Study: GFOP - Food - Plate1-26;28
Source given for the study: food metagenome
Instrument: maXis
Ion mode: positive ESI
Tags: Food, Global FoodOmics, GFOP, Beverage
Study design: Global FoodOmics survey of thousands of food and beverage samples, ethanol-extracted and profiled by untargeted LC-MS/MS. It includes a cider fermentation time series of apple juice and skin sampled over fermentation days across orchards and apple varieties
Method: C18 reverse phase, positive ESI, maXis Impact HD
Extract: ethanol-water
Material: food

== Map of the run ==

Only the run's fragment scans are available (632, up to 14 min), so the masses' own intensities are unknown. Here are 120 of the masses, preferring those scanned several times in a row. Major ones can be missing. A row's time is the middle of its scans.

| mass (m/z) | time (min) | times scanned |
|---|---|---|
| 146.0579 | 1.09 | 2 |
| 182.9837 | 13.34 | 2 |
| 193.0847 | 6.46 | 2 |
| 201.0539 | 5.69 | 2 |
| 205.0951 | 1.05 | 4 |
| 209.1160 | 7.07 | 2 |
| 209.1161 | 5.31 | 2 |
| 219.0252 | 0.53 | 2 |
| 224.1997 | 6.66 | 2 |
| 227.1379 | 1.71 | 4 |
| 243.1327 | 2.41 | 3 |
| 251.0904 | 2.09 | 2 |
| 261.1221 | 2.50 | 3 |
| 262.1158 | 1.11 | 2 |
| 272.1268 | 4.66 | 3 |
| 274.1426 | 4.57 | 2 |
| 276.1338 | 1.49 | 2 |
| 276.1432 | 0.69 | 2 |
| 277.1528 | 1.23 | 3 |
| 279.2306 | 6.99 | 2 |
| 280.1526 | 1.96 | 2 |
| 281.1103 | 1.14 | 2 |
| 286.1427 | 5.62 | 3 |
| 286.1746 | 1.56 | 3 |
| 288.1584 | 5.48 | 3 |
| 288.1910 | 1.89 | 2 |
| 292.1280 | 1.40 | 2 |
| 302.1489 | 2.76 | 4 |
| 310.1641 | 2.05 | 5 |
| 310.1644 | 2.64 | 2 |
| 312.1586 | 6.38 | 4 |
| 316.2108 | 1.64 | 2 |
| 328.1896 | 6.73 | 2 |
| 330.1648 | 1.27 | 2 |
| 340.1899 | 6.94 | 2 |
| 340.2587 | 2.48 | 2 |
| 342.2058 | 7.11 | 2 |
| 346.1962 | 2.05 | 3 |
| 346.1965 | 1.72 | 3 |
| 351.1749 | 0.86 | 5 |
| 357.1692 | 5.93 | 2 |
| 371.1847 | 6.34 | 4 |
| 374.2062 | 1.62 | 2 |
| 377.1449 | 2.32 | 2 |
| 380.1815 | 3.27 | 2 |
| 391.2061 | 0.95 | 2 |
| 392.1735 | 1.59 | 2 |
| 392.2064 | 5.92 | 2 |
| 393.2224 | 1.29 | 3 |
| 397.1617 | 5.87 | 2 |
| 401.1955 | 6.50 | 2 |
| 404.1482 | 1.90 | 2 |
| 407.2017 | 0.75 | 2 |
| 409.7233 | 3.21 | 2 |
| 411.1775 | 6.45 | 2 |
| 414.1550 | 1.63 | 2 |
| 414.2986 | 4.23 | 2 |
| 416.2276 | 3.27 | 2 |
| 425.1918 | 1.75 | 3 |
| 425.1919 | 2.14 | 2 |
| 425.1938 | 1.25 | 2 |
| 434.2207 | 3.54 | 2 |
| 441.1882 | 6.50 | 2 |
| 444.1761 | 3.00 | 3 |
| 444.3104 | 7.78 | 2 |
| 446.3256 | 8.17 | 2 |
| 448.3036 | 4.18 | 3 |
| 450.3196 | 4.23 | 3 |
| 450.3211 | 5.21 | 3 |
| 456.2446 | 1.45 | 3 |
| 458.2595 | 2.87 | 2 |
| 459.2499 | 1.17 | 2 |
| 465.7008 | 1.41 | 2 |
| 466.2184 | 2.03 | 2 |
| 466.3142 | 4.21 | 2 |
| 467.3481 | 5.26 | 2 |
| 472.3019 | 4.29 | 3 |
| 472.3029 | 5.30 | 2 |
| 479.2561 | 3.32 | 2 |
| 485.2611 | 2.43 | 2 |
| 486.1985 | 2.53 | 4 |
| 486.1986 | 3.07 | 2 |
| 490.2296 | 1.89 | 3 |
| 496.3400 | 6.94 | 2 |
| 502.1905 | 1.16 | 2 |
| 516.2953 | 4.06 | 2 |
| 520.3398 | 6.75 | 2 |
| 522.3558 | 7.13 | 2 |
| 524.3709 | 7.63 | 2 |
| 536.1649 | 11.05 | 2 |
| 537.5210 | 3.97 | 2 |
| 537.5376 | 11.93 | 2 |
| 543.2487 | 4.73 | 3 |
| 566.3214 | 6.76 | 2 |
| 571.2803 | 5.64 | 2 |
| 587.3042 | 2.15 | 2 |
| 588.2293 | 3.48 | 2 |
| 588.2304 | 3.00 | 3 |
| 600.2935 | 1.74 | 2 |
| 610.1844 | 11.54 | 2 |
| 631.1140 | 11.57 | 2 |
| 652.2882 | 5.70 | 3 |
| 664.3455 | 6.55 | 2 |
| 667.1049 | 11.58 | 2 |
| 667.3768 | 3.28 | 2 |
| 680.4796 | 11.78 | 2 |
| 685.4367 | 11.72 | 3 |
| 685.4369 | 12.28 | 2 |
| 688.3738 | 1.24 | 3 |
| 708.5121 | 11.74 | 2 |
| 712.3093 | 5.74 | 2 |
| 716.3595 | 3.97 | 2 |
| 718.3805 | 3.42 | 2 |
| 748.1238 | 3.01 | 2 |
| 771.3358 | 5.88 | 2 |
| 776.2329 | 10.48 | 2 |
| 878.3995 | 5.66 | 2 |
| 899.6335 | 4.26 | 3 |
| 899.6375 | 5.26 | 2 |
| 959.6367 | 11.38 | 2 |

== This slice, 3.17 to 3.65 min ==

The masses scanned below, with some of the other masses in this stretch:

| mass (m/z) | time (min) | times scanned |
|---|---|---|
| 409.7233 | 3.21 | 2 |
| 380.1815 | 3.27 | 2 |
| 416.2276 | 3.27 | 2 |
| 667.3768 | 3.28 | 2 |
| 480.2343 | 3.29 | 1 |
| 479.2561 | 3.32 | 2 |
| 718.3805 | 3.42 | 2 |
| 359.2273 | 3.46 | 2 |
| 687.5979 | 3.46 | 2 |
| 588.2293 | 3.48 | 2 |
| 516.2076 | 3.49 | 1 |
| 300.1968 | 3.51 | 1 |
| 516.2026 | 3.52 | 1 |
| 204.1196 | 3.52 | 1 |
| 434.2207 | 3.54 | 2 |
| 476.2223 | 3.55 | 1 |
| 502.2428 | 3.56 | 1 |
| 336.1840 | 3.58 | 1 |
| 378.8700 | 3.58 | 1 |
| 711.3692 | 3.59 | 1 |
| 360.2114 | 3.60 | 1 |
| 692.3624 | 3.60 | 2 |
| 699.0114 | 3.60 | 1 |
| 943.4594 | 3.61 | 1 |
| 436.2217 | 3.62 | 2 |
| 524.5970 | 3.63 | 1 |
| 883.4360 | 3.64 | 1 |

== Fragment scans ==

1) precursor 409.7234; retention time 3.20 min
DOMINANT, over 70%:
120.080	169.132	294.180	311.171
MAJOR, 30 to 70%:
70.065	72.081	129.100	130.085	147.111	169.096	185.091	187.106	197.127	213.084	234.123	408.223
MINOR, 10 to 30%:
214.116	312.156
Fragments with one fitting formula: 72.081 C4H10N+, 70.065 C4H8N+.

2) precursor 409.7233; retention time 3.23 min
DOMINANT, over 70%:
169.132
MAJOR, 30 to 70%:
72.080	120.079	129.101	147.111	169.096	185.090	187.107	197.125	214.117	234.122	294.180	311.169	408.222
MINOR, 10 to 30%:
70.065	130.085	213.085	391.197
Fragments with one fitting formula: 72.080 C4H10N+, 70.065 C4H8N+.

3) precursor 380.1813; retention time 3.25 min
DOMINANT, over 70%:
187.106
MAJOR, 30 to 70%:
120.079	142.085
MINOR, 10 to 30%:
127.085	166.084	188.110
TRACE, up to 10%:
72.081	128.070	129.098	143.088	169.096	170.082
[M+H]+ of C18H25N3O6; a weak lead is Asp-Val-Phe, CC(C)C(NC(=O)C(N)CC(=O)O)C(=O)NC(Cc1ccccc1)C(=O)O or something close to it. Confidence 0.69. Likely class: Polypeptides.

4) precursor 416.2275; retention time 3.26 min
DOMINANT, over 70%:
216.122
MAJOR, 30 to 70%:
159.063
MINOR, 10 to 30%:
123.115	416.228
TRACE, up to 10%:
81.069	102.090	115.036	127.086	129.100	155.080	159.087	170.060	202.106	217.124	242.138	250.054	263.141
Ion C20H34NO8+, likely [M+H]+ of C20H33NO8; structure open. Confidence 0.95.
Ranked candidates for C20H33NO8 [M+H]+:
COC(=O)CCC(=O)OCCN1C(C)(C)CC(OC(=O)CCC(=O)O)CC1(C)C (in silico) 17%
other 83%

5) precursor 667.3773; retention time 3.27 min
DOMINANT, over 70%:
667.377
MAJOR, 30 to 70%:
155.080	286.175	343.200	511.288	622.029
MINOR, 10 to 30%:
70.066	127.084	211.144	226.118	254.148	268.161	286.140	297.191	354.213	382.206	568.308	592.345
Neutral losses: C2H5NO2 to 592.345. Fragments with one fitting formula: 70.066 C4H8N+.

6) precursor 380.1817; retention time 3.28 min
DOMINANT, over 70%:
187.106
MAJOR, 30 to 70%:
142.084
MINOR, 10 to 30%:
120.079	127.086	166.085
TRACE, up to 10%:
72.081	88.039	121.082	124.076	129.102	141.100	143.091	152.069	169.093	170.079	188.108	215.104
[M+H]+ of C18H25N3O6; a weak lead is Asp-Val-Phe, CC(C)C(NC(=O)C(N)CC(=O)O)C(=O)NC(Cc1ccccc1)C(=O)O or something close to it. Confidence 0.69.

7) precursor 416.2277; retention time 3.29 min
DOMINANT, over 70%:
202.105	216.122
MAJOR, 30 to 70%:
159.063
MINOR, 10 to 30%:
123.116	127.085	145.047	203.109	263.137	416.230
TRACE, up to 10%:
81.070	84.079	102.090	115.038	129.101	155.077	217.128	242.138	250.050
Ion C20H34NO8+, likely [M+H]+ of C20H33NO8; structure open. Confidence 0.95.
Ranked candidates for C20H33NO8 [M+H]+:
COC(=O)CCC(=O)OCCN1C(C)(C)CC(OC(=O)CCC(=O)O)CC1(C)C (in silico) 17%
other 83%

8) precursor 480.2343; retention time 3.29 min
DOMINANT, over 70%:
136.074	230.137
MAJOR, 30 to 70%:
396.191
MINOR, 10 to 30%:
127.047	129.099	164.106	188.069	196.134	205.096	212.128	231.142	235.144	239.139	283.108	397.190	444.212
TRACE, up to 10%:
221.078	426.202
Neutral losses: 2 H2O to 444.212. Ion C23H34N3O8+, likely [M+H]+ of C23H33N3O8; structure open. This scan alone may not settle the call. Confidence 0.84.

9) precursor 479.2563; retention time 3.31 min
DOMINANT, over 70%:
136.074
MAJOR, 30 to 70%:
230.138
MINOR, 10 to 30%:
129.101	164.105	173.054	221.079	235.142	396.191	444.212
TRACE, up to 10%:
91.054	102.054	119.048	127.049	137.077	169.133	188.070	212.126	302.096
Fragments with one fitting formula: 102.054 C4H8NO2+, 91.054 C7H7+. Formula candidates: C25H39N2O5S+, score 0.09.

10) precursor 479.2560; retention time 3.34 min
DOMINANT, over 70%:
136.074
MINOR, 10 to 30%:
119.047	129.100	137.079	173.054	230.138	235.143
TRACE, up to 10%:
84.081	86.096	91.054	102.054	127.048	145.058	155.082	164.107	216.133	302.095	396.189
Fragments with one fitting formula: 145.058 C5H9N2O3+, 102.054 C4H8NO2+, 91.054 C7H7+.

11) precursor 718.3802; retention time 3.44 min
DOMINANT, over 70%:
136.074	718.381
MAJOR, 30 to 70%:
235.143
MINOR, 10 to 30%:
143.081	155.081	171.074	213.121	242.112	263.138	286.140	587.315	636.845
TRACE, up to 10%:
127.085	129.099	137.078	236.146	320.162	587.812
Unknown.

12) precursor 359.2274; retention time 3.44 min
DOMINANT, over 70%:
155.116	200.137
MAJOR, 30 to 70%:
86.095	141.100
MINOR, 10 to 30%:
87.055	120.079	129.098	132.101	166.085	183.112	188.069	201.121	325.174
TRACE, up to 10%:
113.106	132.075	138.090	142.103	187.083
Ion C16H31N4O5+, likely [M+H]+ of C16H30N4O5; structure open. Confidence 0.96.

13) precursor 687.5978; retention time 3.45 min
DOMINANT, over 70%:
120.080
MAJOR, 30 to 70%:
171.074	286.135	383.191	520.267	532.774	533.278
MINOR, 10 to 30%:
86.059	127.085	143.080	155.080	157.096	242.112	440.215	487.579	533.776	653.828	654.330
Fragments with one fitting formula: 86.059 C4H8NO+.

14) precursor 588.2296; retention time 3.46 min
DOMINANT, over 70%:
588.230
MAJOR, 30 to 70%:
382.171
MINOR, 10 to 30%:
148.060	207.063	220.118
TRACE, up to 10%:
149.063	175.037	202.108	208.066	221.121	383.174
Tentative composition C27H34N5O10+. Confidence 0.54.
Ranked candidates for C27H33N5O10 [M+H]+:
COc1cc(C=CC(=O)OCC2OC(OCC(C)=CCNc3ncnc4nc[nH]c34)C(O)C(O)C2O)cc(OC)c1O (in silico) 10%
other 90%

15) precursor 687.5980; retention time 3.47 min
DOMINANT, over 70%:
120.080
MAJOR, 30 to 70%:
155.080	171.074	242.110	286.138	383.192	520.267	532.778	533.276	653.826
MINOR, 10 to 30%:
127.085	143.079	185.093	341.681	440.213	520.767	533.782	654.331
Fragments with one fitting formula: 120.080 C8H10N+.

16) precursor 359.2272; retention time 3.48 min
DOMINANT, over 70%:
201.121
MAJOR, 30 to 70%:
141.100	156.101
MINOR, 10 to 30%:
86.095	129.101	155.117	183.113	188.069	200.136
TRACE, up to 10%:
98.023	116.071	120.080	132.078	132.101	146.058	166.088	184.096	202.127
[M+H]+ of C16H30N4O5; a weak lead is Asn-Ile-Leu, CCC(C)C(NC(=O)C(N)CC(N)=O)C(=O)NC(CC(C)C)C(=O)O or something close to it. Confidence 0.52. Likely class: Polypeptides.

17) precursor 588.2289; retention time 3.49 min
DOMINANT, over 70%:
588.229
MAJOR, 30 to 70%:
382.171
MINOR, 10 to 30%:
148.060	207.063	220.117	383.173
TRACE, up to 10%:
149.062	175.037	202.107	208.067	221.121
Tentative composition C27H34N5O10+. Confidence 0.54.
Ranked candidates for C27H33N5O10 [M+H]+:
COc1cc(C=CC(=O)OCC2OC(OCC(C)=CCNc3ncnc4nc[nH]c34)C(O)C(O)C2O)cc(OC)c1O (in silico) 10%
other 90%

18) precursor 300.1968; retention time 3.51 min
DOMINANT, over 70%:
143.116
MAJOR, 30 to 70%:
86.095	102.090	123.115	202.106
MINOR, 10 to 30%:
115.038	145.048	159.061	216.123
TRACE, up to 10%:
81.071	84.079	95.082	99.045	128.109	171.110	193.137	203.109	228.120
Fragments with one fitting formula: 99.045 C5H7O2+, 86.095 C5H12N+.

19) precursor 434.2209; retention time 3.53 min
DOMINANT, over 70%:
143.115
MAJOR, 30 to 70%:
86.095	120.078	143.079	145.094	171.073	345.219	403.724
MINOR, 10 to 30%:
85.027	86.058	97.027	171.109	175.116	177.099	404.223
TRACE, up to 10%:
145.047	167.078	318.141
Fragments with one fitting formula: 145.094 C6H13N2O2+, 86.095 C5H12N+, 86.058 C4H8NO+.

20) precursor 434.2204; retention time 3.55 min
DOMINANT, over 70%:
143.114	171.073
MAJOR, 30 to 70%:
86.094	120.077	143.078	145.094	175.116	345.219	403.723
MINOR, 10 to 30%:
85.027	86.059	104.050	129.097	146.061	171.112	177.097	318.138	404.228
Fragments with one fitting formula: 86.094 C5H12N+, 86.059 C4H8NO+.

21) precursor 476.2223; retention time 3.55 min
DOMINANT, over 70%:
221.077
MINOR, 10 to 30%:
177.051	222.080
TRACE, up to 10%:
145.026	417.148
Tentative composition C25H34NO8+. Confidence 0.62.

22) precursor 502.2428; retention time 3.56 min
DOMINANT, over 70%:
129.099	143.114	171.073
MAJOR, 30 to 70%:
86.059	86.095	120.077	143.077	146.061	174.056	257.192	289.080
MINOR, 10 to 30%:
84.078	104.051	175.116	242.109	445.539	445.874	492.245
Fragments with one fitting formula: 86.095 C5H12N+, 86.059 C4H8NO+.

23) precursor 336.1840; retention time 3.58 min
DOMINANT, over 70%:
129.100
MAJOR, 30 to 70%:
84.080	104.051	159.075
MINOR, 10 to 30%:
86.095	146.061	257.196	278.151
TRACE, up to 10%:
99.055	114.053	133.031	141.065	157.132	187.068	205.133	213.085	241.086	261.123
Fragments with one fitting formula: 99.055 C4H7N2O+, 86.095 C5H12N+, 84.080 C5H10N+.

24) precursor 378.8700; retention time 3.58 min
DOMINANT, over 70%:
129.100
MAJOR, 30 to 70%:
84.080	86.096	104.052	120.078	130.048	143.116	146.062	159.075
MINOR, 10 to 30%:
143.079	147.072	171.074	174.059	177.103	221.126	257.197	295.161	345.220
Fragments with one fitting formula: 86.096 C5H12N+, 84.080 C5H10N+.

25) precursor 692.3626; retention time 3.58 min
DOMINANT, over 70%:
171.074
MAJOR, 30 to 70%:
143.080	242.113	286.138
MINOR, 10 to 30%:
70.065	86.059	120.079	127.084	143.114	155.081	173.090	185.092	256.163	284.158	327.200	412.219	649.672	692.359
Fragments with one fitting formula: 86.059 C4H8NO+, 70.065 C4H8N+.

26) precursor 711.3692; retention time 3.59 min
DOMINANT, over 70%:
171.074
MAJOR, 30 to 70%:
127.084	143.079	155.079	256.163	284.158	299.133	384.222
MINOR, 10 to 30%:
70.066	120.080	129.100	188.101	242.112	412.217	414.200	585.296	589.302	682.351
Fragments with one fitting formula: 70.066 C4H8N+.

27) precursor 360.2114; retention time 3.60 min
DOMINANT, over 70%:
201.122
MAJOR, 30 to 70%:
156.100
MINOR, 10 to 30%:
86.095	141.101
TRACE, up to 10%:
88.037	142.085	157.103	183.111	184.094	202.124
Ion C16H30N3O6+, likely [M+H]+ of C16H29N3O6; structure open. Confidence 0.99.
Ranked candidates for C16H29N3O6 [M+H]+:
Asp-Ile-Ile, CCC(C)C(NC(=O)C(NC(=O)C(N)CC(=O)O)C(C)CC)C(=O)O 11%
Asp-Leu-Ile, CCC(C)C(NC(=O)C(CC(C)C)NC(=O)C(N)CC(=O)O)C(=O)O 8%
Asp-Leu-Leu, CC(C)CC(NC(=O)C(CC(C)C)NC(=O)C(N)CC(=O)O)C(=O)O 7%
Asp-Ile-Leu, CCC(C)C(NC(=O)C(N)CC(=O)O)C(=O)NC(CC(C)C)C(=O)O 7%
other 67%

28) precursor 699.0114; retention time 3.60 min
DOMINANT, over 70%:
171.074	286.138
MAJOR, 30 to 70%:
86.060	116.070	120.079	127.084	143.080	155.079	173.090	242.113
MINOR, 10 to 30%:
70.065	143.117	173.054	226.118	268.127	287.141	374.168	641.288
Fragments with one fitting formula: 116.070 C5H10NO2+, 86.060 C4H8NO+, 70.065 C4H8N+.

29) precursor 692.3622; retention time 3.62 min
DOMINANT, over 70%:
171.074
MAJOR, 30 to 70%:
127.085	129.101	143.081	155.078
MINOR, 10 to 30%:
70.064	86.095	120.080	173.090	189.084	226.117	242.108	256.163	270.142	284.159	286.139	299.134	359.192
Fragments with one fitting formula: 86.095 C5H12N+, 70.064 C4H8N+.

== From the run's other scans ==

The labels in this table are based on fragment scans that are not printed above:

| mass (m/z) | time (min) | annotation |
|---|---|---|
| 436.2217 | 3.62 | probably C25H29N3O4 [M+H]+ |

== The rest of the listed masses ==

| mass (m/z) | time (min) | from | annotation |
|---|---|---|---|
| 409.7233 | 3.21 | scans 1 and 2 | no label |
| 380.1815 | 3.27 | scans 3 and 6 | tentatively Asp-Val-Phe or an isomer, C18H25N3O6 [M+H]+ |
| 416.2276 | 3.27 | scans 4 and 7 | probably C20H33NO8 [M+H]+ |
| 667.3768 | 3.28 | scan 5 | no label |
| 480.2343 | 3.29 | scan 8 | probably C23H33N3O8 [M+H]+ |
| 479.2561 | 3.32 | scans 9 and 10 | no label |
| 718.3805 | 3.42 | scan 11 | no label |
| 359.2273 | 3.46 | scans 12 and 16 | tentatively Asn-Ile-Leu or an isomer, C16H30N4O5 [M+H]+ |
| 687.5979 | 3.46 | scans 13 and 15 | no label |
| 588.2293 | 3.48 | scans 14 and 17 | tentatively C27H34N5O10+ |
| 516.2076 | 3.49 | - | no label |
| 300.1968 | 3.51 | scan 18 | no label |
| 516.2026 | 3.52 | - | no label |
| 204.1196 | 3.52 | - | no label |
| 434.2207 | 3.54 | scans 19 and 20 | no label |
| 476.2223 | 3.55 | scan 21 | tentatively C25H34NO8+ |
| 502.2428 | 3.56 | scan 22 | no label |
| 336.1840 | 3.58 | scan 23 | no label |
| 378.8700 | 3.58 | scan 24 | no label |
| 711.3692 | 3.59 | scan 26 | no label |
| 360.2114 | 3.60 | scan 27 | probably C16H29N3O6 [M+H]+ |
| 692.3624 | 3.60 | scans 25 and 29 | no label |
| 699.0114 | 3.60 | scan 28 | no label |
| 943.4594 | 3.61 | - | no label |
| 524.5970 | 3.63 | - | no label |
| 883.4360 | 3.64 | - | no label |